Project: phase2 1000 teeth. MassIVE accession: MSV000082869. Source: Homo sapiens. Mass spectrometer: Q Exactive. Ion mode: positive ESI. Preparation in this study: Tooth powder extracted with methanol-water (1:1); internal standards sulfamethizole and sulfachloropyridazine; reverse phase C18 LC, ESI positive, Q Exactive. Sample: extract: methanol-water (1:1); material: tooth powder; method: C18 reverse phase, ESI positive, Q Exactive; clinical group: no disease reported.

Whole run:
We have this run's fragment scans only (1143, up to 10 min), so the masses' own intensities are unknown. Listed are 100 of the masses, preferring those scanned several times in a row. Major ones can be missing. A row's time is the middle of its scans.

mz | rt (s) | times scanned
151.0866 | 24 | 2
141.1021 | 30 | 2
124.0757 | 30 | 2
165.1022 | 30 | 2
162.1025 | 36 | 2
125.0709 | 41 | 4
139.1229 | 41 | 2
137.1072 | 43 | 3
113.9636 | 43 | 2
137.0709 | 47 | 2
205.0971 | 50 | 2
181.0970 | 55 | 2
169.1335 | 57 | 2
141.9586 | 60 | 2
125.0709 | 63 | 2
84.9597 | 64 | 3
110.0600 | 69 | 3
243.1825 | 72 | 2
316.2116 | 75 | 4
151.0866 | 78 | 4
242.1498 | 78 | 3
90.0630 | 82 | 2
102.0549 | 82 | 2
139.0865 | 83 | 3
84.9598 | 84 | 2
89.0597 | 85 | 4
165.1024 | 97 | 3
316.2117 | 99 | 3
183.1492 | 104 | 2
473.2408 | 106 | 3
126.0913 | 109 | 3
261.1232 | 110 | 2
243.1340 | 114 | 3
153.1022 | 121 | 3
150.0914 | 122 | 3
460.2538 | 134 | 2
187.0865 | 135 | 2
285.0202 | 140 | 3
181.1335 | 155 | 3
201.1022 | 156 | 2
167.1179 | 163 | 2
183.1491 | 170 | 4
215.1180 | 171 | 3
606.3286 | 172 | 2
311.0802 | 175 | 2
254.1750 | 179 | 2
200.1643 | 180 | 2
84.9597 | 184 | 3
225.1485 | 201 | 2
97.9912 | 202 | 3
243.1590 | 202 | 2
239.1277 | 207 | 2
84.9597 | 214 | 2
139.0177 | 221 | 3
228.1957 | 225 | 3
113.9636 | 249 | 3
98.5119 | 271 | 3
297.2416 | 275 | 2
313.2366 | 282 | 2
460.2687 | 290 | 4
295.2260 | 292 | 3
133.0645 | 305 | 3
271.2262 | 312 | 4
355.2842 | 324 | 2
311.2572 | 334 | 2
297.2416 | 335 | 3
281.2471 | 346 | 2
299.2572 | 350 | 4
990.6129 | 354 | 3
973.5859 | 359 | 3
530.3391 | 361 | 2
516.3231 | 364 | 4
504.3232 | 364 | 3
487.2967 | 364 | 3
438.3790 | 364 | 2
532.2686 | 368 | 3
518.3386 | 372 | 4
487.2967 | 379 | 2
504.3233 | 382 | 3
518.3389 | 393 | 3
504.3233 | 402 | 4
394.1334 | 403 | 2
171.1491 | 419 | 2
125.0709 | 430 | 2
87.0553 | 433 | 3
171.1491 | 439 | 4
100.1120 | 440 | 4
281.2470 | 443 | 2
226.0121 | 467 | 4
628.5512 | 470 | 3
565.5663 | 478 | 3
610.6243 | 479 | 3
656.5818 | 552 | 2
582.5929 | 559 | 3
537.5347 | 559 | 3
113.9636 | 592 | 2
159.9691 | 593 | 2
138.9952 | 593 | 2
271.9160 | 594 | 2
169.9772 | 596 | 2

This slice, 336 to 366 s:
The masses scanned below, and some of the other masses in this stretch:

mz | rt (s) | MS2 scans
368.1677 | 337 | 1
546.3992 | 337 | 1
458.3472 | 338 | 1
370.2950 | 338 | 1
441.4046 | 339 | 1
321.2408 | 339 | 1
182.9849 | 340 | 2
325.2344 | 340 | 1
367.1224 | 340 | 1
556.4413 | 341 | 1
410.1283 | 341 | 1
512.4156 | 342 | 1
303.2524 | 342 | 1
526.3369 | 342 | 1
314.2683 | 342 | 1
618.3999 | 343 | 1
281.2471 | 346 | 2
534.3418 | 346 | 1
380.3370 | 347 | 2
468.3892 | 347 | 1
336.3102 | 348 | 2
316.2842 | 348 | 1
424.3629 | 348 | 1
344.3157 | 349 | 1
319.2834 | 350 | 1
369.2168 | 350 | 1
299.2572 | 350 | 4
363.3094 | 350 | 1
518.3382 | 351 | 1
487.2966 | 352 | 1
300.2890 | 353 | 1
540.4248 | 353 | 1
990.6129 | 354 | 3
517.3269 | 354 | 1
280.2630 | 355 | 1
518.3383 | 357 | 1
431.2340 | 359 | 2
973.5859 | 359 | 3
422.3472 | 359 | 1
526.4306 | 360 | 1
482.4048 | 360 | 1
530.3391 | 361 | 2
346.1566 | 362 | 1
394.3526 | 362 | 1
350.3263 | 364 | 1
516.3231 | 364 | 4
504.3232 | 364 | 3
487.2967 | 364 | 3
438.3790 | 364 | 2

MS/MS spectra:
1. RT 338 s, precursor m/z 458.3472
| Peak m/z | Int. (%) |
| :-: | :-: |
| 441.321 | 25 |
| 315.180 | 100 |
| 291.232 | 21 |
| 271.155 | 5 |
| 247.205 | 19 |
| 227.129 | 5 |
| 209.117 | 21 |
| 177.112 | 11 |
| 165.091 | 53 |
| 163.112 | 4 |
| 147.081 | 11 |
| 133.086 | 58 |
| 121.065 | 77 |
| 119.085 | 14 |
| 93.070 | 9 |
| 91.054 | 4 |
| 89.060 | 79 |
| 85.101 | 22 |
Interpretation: Ion C25H48NO6+, likely [M+NH4]+ of C25H44O6; structure open. Class: Benzene and substituted derivatives.
Assigned peaks: 85.101 = C6H13+; 93.070 = C7H9+; 119.085 = C9H11+; 121.065 = C8H9O+; 147.081 = C10H11O+; 163.112 = C11H15O+; 165.091 = C10H13O2+; 209.117 = C12H17O3+; 227.129 = C12H19O4+; 247.205 = C17H27O+; 271.155 = C14H23O5+; 315.180 = C16H27O6+; 441.321 = C25H45O6+ (loss of NH3)
Possible structures for C25H44O6 [M+NH4]+ (probability): CCCCCCC(C)(C)c1ccc(OCCOCCOCCOCCOCCO)cc1 28%; CCCCCCCCCc1ccc(OCCOCCOCCOCCOCCO)cc1 14%; something else 58%

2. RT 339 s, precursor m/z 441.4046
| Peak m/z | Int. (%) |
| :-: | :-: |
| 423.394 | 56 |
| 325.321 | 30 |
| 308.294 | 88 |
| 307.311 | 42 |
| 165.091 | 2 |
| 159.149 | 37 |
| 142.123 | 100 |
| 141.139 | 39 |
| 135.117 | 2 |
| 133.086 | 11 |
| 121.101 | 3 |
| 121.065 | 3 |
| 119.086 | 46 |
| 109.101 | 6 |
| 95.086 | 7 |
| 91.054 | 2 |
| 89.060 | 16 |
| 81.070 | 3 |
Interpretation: [M+H]+ of C26H52N2O3; a weak lead is N-[2-(hexanoylamino)ethyl]-12-hydroxyoctadecanamide, CCCCCCC(O)CCCCCCCCCCC(=O)NCCNC(=O)CCCCC or something close to it. Class: Fatty Acyls.
Assigned peaks: 95.086 = C7H11+; 109.101 = C8H13+; 119.086 = C9H11+; 141.139 = C8H17N2+; 142.123 = C8H16NO+; 159.149 = C8H19N2O+; 307.311 = C20H39N2+; 308.294 = C20H38NO+; 325.321 = C20H41N2O+; 423.394 = C26H51N2O2+ (loss of H2O)

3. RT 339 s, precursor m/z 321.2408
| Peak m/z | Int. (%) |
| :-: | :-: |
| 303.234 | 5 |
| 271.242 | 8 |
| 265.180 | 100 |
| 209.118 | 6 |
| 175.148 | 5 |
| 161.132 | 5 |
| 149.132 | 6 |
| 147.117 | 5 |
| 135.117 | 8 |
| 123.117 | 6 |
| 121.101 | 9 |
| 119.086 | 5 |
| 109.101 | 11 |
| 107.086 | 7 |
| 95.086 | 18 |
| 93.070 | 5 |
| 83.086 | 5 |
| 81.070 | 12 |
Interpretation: Ion formula C18H34NaO3+; adduct and structure open. Another ion of the same compound would help confirm this.

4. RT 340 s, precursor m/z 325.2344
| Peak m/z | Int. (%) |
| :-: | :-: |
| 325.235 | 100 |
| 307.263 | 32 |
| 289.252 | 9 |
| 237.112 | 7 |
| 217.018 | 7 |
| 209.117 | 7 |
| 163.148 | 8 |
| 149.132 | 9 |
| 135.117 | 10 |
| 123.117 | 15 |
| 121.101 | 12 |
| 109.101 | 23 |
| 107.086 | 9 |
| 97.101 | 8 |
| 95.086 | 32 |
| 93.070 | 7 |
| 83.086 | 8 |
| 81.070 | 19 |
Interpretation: Tentative composition C17H34NaO4+. A better scan would help confirm this.
Assigned peaks: 81.070 = C6H9+; 83.086 = C6H11+; 93.070 = C7H9+; 95.086 = C7H11+; 97.101 = C7H13+; 107.086 = C8H11+; 109.101 = C8H13+; 121.101 = C9H13+; 123.117 = C9H15+; 135.117 = C10H15+; 149.132 = C11H17+; 163.148 = C12H19+; 325.235 = C17H34NaO4+ precursor

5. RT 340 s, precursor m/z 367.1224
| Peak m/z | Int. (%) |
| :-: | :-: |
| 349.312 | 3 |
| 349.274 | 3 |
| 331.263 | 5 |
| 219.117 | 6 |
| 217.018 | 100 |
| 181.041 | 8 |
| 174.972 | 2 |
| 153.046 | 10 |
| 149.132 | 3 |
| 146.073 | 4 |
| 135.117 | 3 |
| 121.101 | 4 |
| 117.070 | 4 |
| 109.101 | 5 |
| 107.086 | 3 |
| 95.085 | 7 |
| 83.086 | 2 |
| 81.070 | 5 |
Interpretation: Tentative composition C20H25Cl2O2+.
Assigned peaks: 81.070 = C6H9+; 95.085 = C7H11+; 109.101 = C8H13+; 121.101 = C9H13+; 153.046 = C9H10Cl+; 181.041 = C10H10ClO+; 217.018 = C10H11Cl2O+; 219.117 = C17H15+

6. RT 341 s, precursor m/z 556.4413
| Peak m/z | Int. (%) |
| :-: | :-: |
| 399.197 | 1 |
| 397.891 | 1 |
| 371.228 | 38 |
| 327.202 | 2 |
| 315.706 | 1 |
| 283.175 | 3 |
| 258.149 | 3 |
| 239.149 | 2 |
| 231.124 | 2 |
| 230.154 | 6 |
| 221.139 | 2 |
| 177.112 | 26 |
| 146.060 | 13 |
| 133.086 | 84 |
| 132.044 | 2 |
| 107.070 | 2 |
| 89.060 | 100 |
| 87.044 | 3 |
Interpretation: Likely Octaethylene glycol monododecyl ether, CCCCCCCCCCCCOCCOCCOCCOCCOCCOCCOCCOCCO or a close isomer (C28H58O9, [M+NH4]+). Class: Organooxygen compounds.
Assigned peaks: 89.060 = C4H9O2+; 133.086 = C6H13O3+; 177.112 = C8H17O4+; 230.154 = C15H20NO+; 371.228 = C16H35O9+

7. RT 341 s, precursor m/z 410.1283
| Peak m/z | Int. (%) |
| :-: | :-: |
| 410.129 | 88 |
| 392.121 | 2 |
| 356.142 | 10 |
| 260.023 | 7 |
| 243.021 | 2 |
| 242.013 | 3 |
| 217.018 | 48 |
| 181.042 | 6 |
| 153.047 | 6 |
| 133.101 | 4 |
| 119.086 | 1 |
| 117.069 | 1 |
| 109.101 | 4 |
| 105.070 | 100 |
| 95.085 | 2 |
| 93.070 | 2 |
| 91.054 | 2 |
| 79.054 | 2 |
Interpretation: Ion C21H26Cl2NO3+, likely [M+H]+ of C21H25Cl2NO3; structure open.
Assigned peaks: 105.070 = C8H9+; 153.047 = C9H10Cl+; 181.042 = C10H10ClO+; 217.018 = C10H11Cl2O+; 260.023 = C11H12Cl2NO2+; 356.142 = C21H23ClNO2+; 410.129 = C21H26Cl2NO3+ precursor

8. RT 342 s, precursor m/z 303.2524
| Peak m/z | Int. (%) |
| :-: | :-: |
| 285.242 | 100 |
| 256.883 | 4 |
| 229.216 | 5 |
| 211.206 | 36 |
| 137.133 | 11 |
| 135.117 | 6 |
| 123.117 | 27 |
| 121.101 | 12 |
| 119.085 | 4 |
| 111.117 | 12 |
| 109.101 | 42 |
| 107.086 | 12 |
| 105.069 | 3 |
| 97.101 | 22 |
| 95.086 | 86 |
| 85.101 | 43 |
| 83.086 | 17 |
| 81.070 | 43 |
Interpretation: Tentative: MG 14:0 (C17H34O4, [M+H]+).
Assigned peaks: 81.070 = C6H9+; 83.086 = C6H11+; 85.101 = C6H13+; 95.086 = C7H11+; 97.101 = C7H13+; 109.101 = C8H13+; 111.117 = C8H15+; 123.117 = C9H15+; 137.133 = C10H17+; 211.206 = C14H27O+ (loss of C3H8O3); 229.216 = C14H29O2+ (loss of C3H6O2); 285.242 = C17H33O3+ (loss of H2O)

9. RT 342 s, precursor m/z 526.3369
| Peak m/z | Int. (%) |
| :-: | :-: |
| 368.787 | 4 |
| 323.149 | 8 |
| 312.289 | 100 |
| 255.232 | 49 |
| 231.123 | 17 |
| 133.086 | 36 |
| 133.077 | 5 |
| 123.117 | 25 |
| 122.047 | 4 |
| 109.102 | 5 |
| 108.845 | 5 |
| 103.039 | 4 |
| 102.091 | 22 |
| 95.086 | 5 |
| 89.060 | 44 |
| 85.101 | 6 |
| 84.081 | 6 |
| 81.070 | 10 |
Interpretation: Tentative composition C28H48NO8+. A better scan would help confirm this.
Assigned peaks: 81.070 = C6H9+; 85.101 = C6H13+; 95.086 = C7H11+; 103.039 = C4H7O3+; 109.102 = C8H13+; 123.117 = C9H15+; 231.123 = C11H19O5+; 255.232 = C16H31O2+; 312.289 = C19H38NO2+; 323.149 = C17H23O6+

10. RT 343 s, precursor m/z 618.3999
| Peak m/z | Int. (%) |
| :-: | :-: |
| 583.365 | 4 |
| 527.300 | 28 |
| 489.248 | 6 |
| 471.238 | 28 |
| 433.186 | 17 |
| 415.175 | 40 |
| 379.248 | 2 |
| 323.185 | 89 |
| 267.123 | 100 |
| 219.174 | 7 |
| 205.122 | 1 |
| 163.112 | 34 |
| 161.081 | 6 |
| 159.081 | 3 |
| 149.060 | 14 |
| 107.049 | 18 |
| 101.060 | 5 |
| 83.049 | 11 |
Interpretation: Ion C35H56NO8+, likely [M+NH4]+ of C35H52O8; structure open.
Assigned peaks: 83.049 = C5H7O+; 101.060 = C5H9O2+; 107.049 = C7H7O+; 149.060 = C9H9O2+; 161.081 = C7H13O4+; 163.112 = C11H15O+; 219.174 = C15H23O+; 267.123 = C14H19O5+; 323.185 = C18H27O5+; 433.186 = C23H29O8+; 489.248 = C27H37O8+
Possible structures for C35H52O8 [M+NH4]+ (probability): CC(C)(C)c1cc(CCC(=O)OCC(CO)(CO)COC(=O)CCc2cc(C(C)(C)C)c(O)c(C(C)(C)C)c2)ccc1O (in silico) 16%; something else 84%

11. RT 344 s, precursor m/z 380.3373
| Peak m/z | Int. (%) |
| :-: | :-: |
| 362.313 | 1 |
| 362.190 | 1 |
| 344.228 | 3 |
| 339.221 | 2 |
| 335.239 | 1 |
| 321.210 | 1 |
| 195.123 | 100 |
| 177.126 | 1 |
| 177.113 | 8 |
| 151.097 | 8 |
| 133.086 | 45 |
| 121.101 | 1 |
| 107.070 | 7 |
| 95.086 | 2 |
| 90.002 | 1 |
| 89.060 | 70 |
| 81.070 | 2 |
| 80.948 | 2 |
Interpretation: [M+NH4]+ of C20H42O5; a weak lead is 3,6,9,12-Tetraoxatetracosan-1-ol, CCCCCCCCCCCCOCCOCCOCCOCCO or something close to it. Class: Organooxygen compounds.
Assigned peaks: 107.070 = C4H11O3+; 151.097 = C6H15O4+; 195.123 = C8H19O5+

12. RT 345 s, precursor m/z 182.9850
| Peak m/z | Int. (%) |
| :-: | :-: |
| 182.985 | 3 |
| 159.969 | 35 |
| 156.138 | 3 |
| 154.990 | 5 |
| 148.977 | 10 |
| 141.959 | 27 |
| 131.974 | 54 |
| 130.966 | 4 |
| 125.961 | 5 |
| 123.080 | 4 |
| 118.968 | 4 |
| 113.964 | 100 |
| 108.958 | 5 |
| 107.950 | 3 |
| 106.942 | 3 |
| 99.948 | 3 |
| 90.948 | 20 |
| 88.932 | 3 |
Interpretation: Likely inorganic or metal-containing ion.

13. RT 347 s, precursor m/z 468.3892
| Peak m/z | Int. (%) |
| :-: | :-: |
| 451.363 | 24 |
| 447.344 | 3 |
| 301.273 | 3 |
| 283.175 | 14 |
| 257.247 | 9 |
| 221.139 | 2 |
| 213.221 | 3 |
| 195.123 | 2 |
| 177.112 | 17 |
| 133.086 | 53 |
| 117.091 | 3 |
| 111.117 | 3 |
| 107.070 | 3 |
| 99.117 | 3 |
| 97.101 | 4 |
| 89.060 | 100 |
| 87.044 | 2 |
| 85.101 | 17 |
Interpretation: Ion C24H54NO7+, likely [M+NH4]+ of C24H50O7; structure open. Class: Organooxygen compounds.
Assigned peaks: 85.101 = C6H13+; 257.247 = C16H33O2+; 283.175 = C12H27O7+; 451.363 = C24H51O7+ (loss of NH3)
Possible structures for C24H50O7 [M+NH4]+ (probability): Hexaethylene glycol monododecyl ether, CCCCCCCCCCCCOCCOCCOCCOCCOCCOCCO 38%; CCCCCCCCCCC(C)OCCOCCOCCOCCOCCOCCO (in silico) 5%; something else 57%

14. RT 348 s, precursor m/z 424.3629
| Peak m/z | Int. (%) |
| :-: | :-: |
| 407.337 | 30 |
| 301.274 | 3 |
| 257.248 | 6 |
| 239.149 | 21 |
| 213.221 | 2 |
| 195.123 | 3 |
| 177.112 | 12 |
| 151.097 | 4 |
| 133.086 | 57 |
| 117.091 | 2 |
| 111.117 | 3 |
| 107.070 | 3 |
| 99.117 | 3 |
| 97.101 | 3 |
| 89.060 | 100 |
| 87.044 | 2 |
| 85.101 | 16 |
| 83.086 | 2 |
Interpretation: Likely Laureth-5, CCCCCCCCCCCCOCCOCCOCCOCCOCCO or a close isomer (C22H46O6, [M+NH4]+). Class: Organooxygen compounds.
Assigned peaks: 85.101 = C6H13+; 151.097 = C6H15O4+; 239.149 = C10H23O6+; 407.337 = C22H47O6+ (loss of NH3)

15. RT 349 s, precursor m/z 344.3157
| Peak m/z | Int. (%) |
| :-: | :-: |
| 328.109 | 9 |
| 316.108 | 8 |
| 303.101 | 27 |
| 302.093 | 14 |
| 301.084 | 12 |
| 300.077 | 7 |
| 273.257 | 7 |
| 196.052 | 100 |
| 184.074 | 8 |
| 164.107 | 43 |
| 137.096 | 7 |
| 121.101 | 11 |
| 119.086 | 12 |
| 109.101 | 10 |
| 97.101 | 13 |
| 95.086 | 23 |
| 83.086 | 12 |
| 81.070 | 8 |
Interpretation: Tentative composition C20H42NO3+.

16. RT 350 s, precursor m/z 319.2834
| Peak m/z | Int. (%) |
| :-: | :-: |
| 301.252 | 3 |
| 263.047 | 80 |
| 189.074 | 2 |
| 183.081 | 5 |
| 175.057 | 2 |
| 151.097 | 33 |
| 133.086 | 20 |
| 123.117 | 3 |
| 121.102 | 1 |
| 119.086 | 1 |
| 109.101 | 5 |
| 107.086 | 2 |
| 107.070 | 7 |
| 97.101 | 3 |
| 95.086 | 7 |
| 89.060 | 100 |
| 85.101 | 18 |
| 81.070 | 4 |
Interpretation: [M+H]+ of C18H38O4; a weak lead is Triethylene Glycol Monododecyl Ether, CCCCCCCCCCCCOCCOCCOCCO or something close to it. Class: Organooxygen compounds.
Assigned peaks: 81.070 = C6H9+; 85.101 = C6H13+; 95.086 = C7H11+; 107.070 = C4H11O3+; 109.101 = C8H13+; 151.097 = C6H15O4+

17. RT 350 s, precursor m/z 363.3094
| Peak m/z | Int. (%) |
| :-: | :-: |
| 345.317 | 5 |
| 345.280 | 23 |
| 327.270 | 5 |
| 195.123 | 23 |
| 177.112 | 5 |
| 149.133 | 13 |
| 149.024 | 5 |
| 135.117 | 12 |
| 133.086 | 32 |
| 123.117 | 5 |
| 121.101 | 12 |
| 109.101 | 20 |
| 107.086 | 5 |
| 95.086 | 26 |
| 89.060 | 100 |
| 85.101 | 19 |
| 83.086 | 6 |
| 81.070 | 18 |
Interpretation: Elutes with scan 11, and the two masses fit one molecule, C20H42O5, as [M+NH4]+ there and [M+H]+ here. [M+H]+ of C20H42O5; a weak lead is 3,6,9,12-Tetraoxatetracosan-1-ol, CCCCCCCCCCCCOCCOCCOCCOCCO or something close to it. Class: Organooxygen compounds.
Assigned peaks: 81.070 = C6H9+; 83.086 = C6H11+; 85.101 = C6H13+; 95.086 = C7H11+; 107.086 = C8H11+; 109.101 = C8H13+; 121.101 = C9H13+; 123.117 = C9H15+; 135.117 = C10H15+; 149.133 = C11H17+; 195.123 = C8H19O5+
Possible structures for C20H42O5 [M+H]+ (probability): 3,6,9,12-Tetraoxatetracosan-1-ol, CCCCCCCCCCCCOCCOCCOCCOCCO 29%; 2-[2-[2-[2-(3-methylundecoxy)ethoxy]ethoxy]ethoxy]ethanol, CCCCCCCCC(C)CCOCCOCCOCCOCCO 3%; something else 68%

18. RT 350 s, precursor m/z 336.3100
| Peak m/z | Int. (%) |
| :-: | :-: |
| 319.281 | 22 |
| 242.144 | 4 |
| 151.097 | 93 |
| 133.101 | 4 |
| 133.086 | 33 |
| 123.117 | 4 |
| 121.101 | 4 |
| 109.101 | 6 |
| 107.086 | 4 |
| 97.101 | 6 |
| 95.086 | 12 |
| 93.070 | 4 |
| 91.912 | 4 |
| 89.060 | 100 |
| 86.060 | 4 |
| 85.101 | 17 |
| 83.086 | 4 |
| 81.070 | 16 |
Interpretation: Appears at about the same time as scan 16, and the two masses fit one molecule, C18H38O4, as [M+H]+ there and [M+NH4]+ here. Likely Triethylene Glycol Monododecyl Ether, CCCCCCCCCCCCOCCOCCOCCO or a close isomer (C18H38O4, [M+NH4]+).
Assigned peaks: 81.070 = C6H9+; 85.101 = C6H13+; 95.086 = C7H11+; 97.101 = C7H13+; 107.086 = C8H11+; 109.101 = C8H13+; 121.101 = C9H13+; 133.101 = C10H13+; 151.097 = C6H15O4+

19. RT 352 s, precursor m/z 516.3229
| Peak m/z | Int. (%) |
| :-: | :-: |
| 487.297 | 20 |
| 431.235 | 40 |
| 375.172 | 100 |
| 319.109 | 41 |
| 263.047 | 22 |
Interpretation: Tentative composition C32H42N3O3+. A better scan would help confirm this.
Assigned peaks: 319.109 = C19H15N2O3+; 375.172 = C23H23N2O3+; 431.235 = C27H31N2O3+ (loss of C5H11N); 487.297 = C31H39N2O3+ (loss of CH3N)

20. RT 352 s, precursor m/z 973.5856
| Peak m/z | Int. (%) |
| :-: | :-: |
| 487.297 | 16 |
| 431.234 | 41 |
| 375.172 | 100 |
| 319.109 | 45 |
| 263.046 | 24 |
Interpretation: Tentative composition C58H87O8P2+.
Assigned peaks: 263.046 = C13H12O4P+; 319.109 = C17H20O4P+; 375.172 = C21H28O4P+

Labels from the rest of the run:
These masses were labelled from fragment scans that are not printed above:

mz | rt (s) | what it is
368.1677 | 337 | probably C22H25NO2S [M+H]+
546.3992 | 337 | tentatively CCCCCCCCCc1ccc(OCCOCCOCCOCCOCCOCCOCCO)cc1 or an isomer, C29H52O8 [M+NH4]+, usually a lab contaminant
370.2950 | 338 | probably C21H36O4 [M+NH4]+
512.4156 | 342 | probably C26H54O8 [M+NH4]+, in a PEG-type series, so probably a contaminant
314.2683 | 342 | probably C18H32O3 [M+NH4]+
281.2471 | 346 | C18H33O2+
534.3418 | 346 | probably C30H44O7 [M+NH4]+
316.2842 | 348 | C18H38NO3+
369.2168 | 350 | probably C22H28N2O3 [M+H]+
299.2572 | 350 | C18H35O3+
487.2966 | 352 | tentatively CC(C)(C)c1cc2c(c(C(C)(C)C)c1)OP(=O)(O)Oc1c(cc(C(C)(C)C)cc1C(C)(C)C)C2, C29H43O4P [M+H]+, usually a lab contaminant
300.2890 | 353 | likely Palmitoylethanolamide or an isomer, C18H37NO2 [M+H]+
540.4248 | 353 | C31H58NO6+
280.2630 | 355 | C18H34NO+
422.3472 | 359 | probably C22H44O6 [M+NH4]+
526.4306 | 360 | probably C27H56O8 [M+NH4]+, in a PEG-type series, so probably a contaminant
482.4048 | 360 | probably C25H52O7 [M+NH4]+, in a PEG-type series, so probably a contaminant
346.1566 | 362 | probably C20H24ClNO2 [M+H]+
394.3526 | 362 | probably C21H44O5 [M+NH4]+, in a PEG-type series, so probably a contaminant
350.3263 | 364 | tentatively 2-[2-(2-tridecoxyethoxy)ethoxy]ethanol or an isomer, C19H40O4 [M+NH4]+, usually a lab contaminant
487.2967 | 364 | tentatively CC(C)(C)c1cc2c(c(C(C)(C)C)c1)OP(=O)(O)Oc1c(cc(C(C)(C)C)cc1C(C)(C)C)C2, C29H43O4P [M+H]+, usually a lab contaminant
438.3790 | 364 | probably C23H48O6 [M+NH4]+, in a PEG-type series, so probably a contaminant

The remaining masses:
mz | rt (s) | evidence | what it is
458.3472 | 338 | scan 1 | probably C25H44O6 [M+NH4]+
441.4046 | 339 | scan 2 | tentatively N-[2-(hexanoylamino)ethyl]-12-hydroxyoctadecanamide or an isomer, C26H52N2O3 [M+H]+
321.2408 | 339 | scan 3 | probably C18H34NaO3+
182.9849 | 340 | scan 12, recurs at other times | probably an inorganic or metal-containing ion (perhaps background, or a peak's tail)
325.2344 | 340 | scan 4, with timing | probably [M+Na]+ of the molecule that gives 303.2524 (tentatively MG 14:0 or an isomer)
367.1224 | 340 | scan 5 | tentatively C20H25Cl2O2+
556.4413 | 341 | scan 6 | likely Octaethylene glycol monododecyl ether or an isomer, C28H58O9 [M+NH4]+, usually a lab contaminant
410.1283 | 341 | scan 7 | probably C21H25Cl2NO3 [M+H]+
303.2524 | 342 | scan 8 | tentatively MG 14:0 or an isomer, C17H34O4 [M+H]+
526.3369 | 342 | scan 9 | tentatively C28H48NO8+
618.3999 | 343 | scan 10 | probably C35H52O8 [M+NH4]+
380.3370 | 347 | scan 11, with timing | probably [M+NH4]+ of the molecule that gives 363.3094 (tentatively 3,6,9,12-Tetraoxatetracosan-1-ol or an isomer), usually a lab contaminant
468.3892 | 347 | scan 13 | probably C24H50O7 [M+NH4]+, in a PEG-type series, so probably a contaminant
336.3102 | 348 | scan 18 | likely Triethylene Glycol Monododecyl Ether or an isomer, C18H38O4 [M+NH4]+, usually a lab contaminant
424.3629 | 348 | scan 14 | likely Laureth-5 or an isomer, C22H46O6 [M+NH4]+, usually a lab contaminant
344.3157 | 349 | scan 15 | tentatively C20H42NO3+
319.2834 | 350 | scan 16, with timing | probably [M+H]+ of the molecule that gives 336.3102 (likely Triethylene Glycol Monododecyl Ether or an isomer), usually a lab contaminant
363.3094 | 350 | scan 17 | tentatively 3,6,9,12-Tetraoxatetracosan-1-ol or an isomer, C20H42O5 [M+H]+, usually a lab contaminant
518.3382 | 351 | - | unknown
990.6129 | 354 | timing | probably [2M+NH4]+ of the molecule that gives 487.2966 (C29H43O4P), usually a lab contaminant
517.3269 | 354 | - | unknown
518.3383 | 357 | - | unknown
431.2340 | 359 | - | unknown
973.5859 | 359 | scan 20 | tentatively C58H87O8P2+
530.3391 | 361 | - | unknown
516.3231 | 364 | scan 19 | tentatively C32H42N3O3+
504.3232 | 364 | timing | probably [M+NH4]+ of the molecule that gives 487.2967 (C29H43O4P), usually a lab contaminant

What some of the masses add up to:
- At 342 s, 2 masses probably come from one molecule, tentatively MG 14:0 or an isomer (C17H34O4): 303.2524 [M+H]+ and 325.2344 [M+Na]+.
- At 348 s, 2 masses probably come from one molecule, likely Triethylene Glycol Monododecyl Ether or an isomer (C18H38O4), usually a lab contaminant: 336.3102 [M+NH4]+ and 319.2834 [M+H]+.
- At 350 s, 2 masses probably come from one molecule, tentatively 3,6,9,12-Tetraoxatetracosan-1-ol or an isomer (C20H42O5), usually a lab contaminant: 363.3094 [M+H]+ and 380.3370 [M+NH4]+.
- At 352 s, 2 masses probably come from one molecule, tentatively CC(C)(C)c1cc2c(c(C(C)(C)C)c1)OP(=O)(O)Oc1c(cc(C(C)(C)C)cc1C(C)(C)C)C2 (C29H43O4P), usually a lab contaminant: 487.2966 [M+H]+ and 990.6129 [2M+NH4]+.
- At 364 s, 2 masses probably come from one molecule, tentatively CC(C)(C)c1cc2c(c(C(C)(C)C)c1)OP(=O)(O)Oc1c(cc(C(C)(C)C)cc1C(C)(C)C)C2 (C29H43O4P), usually a lab contaminant: 487.2967 [M+H]+ and 504.3232 [M+NH4]+.